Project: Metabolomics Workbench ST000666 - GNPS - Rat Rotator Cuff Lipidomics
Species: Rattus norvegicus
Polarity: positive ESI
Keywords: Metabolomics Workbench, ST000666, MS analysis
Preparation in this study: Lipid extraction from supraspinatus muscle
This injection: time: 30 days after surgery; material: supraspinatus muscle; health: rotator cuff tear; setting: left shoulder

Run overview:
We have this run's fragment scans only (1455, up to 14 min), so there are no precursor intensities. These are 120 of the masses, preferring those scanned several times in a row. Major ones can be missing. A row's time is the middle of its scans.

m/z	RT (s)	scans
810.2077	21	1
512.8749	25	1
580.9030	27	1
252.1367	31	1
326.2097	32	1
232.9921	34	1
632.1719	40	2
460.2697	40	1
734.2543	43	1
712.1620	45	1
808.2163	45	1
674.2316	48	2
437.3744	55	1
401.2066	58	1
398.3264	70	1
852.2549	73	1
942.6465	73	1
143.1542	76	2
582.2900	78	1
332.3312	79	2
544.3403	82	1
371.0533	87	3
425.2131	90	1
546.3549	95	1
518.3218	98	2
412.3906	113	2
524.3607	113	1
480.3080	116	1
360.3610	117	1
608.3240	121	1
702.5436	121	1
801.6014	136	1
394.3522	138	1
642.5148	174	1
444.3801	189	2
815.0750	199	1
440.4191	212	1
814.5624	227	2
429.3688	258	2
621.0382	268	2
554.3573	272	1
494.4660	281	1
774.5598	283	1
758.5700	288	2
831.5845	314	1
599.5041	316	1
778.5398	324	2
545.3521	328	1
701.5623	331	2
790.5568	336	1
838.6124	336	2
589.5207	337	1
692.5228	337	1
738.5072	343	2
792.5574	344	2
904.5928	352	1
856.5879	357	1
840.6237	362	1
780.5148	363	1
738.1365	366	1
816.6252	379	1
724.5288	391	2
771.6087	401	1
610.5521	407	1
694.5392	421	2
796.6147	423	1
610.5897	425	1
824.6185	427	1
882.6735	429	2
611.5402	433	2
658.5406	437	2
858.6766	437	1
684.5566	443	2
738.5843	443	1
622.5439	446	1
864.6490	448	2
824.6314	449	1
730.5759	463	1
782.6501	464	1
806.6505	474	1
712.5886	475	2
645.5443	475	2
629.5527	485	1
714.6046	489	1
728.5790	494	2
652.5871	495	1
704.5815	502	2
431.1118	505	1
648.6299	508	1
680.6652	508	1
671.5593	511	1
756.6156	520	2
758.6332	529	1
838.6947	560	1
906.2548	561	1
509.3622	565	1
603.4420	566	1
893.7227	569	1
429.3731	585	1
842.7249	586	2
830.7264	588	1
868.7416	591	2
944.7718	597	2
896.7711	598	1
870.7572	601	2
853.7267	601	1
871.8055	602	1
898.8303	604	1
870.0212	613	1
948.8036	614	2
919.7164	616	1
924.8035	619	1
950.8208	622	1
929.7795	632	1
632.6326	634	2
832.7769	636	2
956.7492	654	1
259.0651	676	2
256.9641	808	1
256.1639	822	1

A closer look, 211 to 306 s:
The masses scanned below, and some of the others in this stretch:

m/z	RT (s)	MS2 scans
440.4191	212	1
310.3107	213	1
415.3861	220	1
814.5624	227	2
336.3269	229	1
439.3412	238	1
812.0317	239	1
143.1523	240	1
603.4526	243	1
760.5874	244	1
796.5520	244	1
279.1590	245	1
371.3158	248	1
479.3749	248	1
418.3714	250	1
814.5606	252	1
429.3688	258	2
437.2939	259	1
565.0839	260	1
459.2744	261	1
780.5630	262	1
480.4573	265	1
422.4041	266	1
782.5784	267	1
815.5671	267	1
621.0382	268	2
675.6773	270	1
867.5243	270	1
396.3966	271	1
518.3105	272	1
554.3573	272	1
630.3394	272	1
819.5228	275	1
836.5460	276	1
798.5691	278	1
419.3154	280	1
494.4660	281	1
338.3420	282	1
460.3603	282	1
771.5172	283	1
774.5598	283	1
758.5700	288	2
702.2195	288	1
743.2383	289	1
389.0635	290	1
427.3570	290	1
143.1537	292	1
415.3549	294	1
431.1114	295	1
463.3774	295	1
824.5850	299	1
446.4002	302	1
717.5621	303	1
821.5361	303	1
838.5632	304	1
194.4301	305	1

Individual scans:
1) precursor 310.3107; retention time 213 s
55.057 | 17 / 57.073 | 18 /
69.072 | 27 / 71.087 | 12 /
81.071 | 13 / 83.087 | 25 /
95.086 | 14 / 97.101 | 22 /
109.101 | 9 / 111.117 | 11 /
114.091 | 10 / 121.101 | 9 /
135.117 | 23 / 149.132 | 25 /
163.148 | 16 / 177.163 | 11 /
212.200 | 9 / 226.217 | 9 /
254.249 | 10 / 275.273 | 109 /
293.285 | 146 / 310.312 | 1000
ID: The ion is C20H40NO+. (p = 0.99).
Annotated peaks: 81.071 = C6H9+; 83.087 = C6H11+; 95.086 = C7H11+; 97.101 = C7H13+; 109.101 = C8H13+; 111.117 = C8H15+; 114.091 = C6H12NO+; 121.101 = C9H13+; 135.117 = C10H15+; 149.132 = C11H17+; 163.148 = C12H19+; 226.217 = C14H28NO+ (loss of C6H12); 254.249 = C16H32NO+ (loss of C4H8); 275.273 = C20H35+ (loss of H2O + NH3); 293.285 = C20H37O+ (loss of NH3); 310.312 = C20H40NO+ precursor

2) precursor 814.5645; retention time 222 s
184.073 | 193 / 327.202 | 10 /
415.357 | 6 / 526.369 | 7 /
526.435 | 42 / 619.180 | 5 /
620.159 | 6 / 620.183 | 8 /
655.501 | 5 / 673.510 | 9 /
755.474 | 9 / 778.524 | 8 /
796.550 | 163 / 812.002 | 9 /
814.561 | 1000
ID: Best ion formula, uncertain: C44H81NO10P+. (p = 0.83). Likely class: Glycerophospholipids.
Annotated peaks: 184.073 = C5H15NO4P+; 796.550 = C44H79NO9P+ (loss of H2O); 814.561 = C44H81NO10P+ precursor

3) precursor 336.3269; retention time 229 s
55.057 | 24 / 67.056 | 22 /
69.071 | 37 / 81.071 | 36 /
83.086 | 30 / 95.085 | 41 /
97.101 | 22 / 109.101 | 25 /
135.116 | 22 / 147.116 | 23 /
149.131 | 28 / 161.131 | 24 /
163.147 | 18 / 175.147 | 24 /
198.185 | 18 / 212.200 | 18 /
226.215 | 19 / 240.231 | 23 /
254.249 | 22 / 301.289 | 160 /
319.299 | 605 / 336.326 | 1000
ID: The ion is C22H42NO+. (p = 1.00).
Annotated peaks: 81.071 = C6H9+; 83.086 = C6H11+; 95.085 = C7H11+; 109.101 = C8H13+; 301.289 = C22H37+ (loss of H2O + NH3); 319.299 = C22H39O+ (loss of NH3); 336.326 = C22H42NO+ precursor

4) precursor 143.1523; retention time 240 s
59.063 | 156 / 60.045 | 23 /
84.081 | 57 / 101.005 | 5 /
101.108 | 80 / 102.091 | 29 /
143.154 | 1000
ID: Likely formula C8H18N2 ([M+H]+, ion C8H19N2+).

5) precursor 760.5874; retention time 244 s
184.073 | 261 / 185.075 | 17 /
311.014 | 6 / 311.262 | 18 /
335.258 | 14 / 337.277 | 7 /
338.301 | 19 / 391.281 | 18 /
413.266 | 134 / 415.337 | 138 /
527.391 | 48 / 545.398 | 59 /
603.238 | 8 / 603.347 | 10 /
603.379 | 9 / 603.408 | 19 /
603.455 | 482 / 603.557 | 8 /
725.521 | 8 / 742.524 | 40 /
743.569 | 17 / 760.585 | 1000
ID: phosphatidylcholine; PC 34:1; C42H82NO8P; [M+H]+. Only the total of carbons and double bonds is known.
Annotated peaks: 184.073 = C5H15NO4P+; 413.266 = C19H42O7P+; 415.337 = C31H43+; 545.398 = C30H58O6P+; 760.585 = C42H83NO8P+ precursor

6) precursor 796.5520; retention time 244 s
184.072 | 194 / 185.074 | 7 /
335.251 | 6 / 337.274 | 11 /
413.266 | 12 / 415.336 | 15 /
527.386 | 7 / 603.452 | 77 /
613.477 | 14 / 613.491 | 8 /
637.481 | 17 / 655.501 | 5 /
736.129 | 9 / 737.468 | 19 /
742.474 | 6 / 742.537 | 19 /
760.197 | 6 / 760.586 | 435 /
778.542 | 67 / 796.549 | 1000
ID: Best ion formula, uncertain: C44H79NO9P+.

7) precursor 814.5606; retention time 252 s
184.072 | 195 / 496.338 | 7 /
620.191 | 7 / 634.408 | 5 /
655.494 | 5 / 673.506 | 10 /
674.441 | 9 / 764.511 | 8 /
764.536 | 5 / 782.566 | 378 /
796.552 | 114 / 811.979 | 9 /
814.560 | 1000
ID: Best ion formula, uncertain: C44H81NO10P+.

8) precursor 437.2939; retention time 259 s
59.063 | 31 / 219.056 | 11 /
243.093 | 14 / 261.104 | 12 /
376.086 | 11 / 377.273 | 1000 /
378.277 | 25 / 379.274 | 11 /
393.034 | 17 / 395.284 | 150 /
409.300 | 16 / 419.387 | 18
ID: Losses from the precursor: C2H2O to 395.284, C2H4O2 to 377.273.

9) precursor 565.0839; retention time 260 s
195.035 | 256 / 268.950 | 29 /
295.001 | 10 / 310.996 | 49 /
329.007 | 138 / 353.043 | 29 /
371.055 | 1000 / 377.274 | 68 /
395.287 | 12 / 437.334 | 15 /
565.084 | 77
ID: Candidate ion formulas, none certain: C16H27N2O16P2+ 0.38.

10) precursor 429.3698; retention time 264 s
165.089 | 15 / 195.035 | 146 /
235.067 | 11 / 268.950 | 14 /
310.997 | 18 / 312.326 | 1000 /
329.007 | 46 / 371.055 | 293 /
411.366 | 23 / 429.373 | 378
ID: Candidate ion formulas, none certain: C24H49N2O4+ 0.09.

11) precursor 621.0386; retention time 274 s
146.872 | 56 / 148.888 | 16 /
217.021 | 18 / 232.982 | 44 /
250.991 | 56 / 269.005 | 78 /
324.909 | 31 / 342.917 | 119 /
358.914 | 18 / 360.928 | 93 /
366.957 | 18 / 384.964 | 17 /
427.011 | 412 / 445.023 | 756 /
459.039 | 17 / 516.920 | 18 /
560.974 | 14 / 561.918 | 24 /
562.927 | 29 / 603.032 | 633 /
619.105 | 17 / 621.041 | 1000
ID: Ion C15H16ClF2N8O15+; neutral C15H15ClF2N8O15, RDBE 11; structure open.
Annotated peaks: 603.032 = C15H14ClF2N8O14+ (loss of H2O); 621.041 = C15H16ClF2N8O15+ precursor

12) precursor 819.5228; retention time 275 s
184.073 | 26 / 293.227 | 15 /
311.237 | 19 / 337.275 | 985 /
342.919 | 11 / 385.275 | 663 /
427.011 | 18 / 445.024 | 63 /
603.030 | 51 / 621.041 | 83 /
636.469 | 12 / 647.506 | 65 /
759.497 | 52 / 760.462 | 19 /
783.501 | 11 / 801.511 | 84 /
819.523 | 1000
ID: Best ion formula, uncertain: C46H76O10P+.
Annotated peaks: 337.275 = C21H37O3+; 385.275 = C25H37O3+; 647.506 = C43H67O4+; 759.497 = C44H72O8P+ (loss of C2H4O2); 801.511 = C46H74O9P+ (loss of H2O); 819.523 = C46H76O10P+ precursor

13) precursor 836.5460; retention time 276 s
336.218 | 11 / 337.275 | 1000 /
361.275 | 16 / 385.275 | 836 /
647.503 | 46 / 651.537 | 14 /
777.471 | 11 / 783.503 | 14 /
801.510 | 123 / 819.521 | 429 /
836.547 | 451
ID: Likely formula C46H75O10P ([M+NH4]+, ion C46H79NO10P+). (p = 0.99). Likely class: Glycerophospholipids.
Annotated peaks: 337.275 = C21H37O3+; 385.275 = C25H37O3+; 801.510 = C46H74O9P+ (loss of H2O + NH3); 819.521 = C46H76O10P+ (loss of NH3); 836.547 = C46H79NO10P+ precursor

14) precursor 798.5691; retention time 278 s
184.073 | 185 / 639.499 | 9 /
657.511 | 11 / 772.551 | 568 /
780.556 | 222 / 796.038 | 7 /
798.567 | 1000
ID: Likely formula C44H80NO9P ([M+H]+, ion C44H81NO9P+). (p = 0.73).
Annotated peaks: 184.073 = C5H15NO4P+; 772.551 = C42H79NO9P+ (loss of C2H2); 780.556 = C44H79NO8P+ (loss of H2O); 798.567 = C44H81NO9P+ precursor

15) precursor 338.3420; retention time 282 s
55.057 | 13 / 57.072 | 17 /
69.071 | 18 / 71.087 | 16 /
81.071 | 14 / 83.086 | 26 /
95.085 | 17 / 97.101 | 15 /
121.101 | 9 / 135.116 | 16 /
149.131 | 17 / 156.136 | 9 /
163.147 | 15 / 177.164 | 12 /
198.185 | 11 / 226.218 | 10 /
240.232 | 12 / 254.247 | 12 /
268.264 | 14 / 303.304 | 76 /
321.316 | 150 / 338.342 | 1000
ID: The ion is C22H44NO+. (p = 1.00).
Annotated peaks: 83.086 = C6H11+; 95.085 = C7H11+; 97.101 = C7H13+; 121.101 = C9H13+; 177.164 = C13H21+; 198.185 = C12H24NO+; 226.218 = C14H28NO+; 240.232 = C15H30NO+ (loss of C7H14); 254.247 = C16H32NO+ (loss of C6H12); 268.264 = C17H34NO+ (loss of C5H10); 303.304 = C22H39+ (loss of H2O + NH3); 321.316 = C22H41O+ (loss of NH3); 338.342 = C22H44NO+ precursor

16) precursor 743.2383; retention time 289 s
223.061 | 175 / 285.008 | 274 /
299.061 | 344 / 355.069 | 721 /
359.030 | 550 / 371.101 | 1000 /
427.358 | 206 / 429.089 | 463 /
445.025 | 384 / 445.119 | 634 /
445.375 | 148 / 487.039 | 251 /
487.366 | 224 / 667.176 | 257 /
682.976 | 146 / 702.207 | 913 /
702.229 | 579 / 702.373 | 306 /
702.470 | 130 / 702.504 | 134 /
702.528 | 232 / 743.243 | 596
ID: Reads as siloxane background ion. (p = 0.95)

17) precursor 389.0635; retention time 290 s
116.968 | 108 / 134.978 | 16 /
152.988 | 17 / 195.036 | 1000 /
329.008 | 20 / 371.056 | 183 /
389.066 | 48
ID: The ion at 195.036 would be the monomer if this is a proton-bound dimer.

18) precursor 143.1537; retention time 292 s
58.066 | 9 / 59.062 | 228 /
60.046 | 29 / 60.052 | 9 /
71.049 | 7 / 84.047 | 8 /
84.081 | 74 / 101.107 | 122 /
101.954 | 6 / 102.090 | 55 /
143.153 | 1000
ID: Likely formula C8H18N2 ([M+H]+, ion C8H19N2+).

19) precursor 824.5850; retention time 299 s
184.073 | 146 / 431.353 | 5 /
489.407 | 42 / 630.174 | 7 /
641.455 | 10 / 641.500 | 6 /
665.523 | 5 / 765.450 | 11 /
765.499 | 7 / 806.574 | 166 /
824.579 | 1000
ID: Best ion formula, uncertain: C46H83NO9P+. (p = 0.59).
Annotated peaks: 184.073 = C5H15NO4P+; 489.407 = C28H58O4P+; 641.455 = C36H66O7P+; 806.574 = C46H81NO8P+ (loss of H2O); 824.579 = C46H83NO9P+ precursor

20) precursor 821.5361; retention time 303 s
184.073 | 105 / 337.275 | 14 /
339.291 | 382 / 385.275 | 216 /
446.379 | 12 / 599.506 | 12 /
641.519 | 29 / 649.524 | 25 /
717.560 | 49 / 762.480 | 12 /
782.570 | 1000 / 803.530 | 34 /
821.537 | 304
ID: Best ion formula, uncertain: C46H78O10P+.

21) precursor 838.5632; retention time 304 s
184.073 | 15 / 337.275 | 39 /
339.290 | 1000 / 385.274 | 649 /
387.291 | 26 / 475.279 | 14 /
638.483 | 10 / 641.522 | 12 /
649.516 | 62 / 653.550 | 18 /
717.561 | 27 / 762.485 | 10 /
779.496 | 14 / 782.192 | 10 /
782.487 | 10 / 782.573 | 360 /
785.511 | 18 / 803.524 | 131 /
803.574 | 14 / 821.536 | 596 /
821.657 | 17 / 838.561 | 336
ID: The ion is C46H81NO10P+. (p = 1.00).
Annotated peaks: 339.290 = C21H39O3+; 782.573 = C44H81NO8P+ (loss of C2O2); 803.524 = C46H76O9P+ (loss of H2O + NH3); 821.536 = C46H78O10P+ (loss of NH3); 838.561 = C46H81NO10P+ precursor

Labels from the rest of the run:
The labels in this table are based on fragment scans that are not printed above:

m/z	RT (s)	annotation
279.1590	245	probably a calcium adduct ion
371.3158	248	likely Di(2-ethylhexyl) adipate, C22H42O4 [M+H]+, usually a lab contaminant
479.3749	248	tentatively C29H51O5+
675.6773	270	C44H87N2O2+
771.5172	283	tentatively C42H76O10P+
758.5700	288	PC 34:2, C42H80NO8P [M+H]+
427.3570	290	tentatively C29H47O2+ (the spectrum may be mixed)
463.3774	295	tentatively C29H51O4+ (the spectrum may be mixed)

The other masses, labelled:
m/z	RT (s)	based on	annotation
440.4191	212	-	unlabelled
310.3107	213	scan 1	C20H40NO+
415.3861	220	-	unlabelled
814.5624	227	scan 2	tentatively C44H81NO10P+
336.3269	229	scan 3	C22H42NO+
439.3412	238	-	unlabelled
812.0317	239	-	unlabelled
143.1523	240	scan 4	probably C8H18N2 [M+H]+
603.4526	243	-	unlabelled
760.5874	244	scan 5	PC 34:1, C42H82NO8P [M+H]+
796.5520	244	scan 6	tentatively C44H79NO9P+
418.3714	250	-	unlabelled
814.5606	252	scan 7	tentatively C44H81NO10P+
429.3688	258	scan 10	unlabelled
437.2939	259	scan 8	unlabelled
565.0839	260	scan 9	unlabelled
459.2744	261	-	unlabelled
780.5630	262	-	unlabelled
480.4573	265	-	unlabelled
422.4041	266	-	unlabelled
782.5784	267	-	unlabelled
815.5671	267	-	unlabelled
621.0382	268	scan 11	C15H16ClF2N8O15+
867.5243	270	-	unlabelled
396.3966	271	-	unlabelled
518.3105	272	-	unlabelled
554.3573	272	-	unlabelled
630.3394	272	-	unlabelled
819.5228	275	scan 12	tentatively C46H76O10P+
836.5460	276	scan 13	probably C46H75O10P [M+NH4]+
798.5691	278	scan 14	probably C44H80NO9P [M+H]+
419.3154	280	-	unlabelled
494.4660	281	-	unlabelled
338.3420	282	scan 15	C22H44NO+
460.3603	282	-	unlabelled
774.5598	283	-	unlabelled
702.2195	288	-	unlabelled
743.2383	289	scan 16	probably a siloxane background ion
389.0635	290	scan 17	unlabelled
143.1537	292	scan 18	probably C8H18N2 [M+H]+
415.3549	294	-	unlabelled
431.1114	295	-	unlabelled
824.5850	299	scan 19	tentatively C46H83NO9P+
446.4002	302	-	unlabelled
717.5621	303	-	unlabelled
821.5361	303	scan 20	tentatively C46H78O10P+
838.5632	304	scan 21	C46H81NO10P+
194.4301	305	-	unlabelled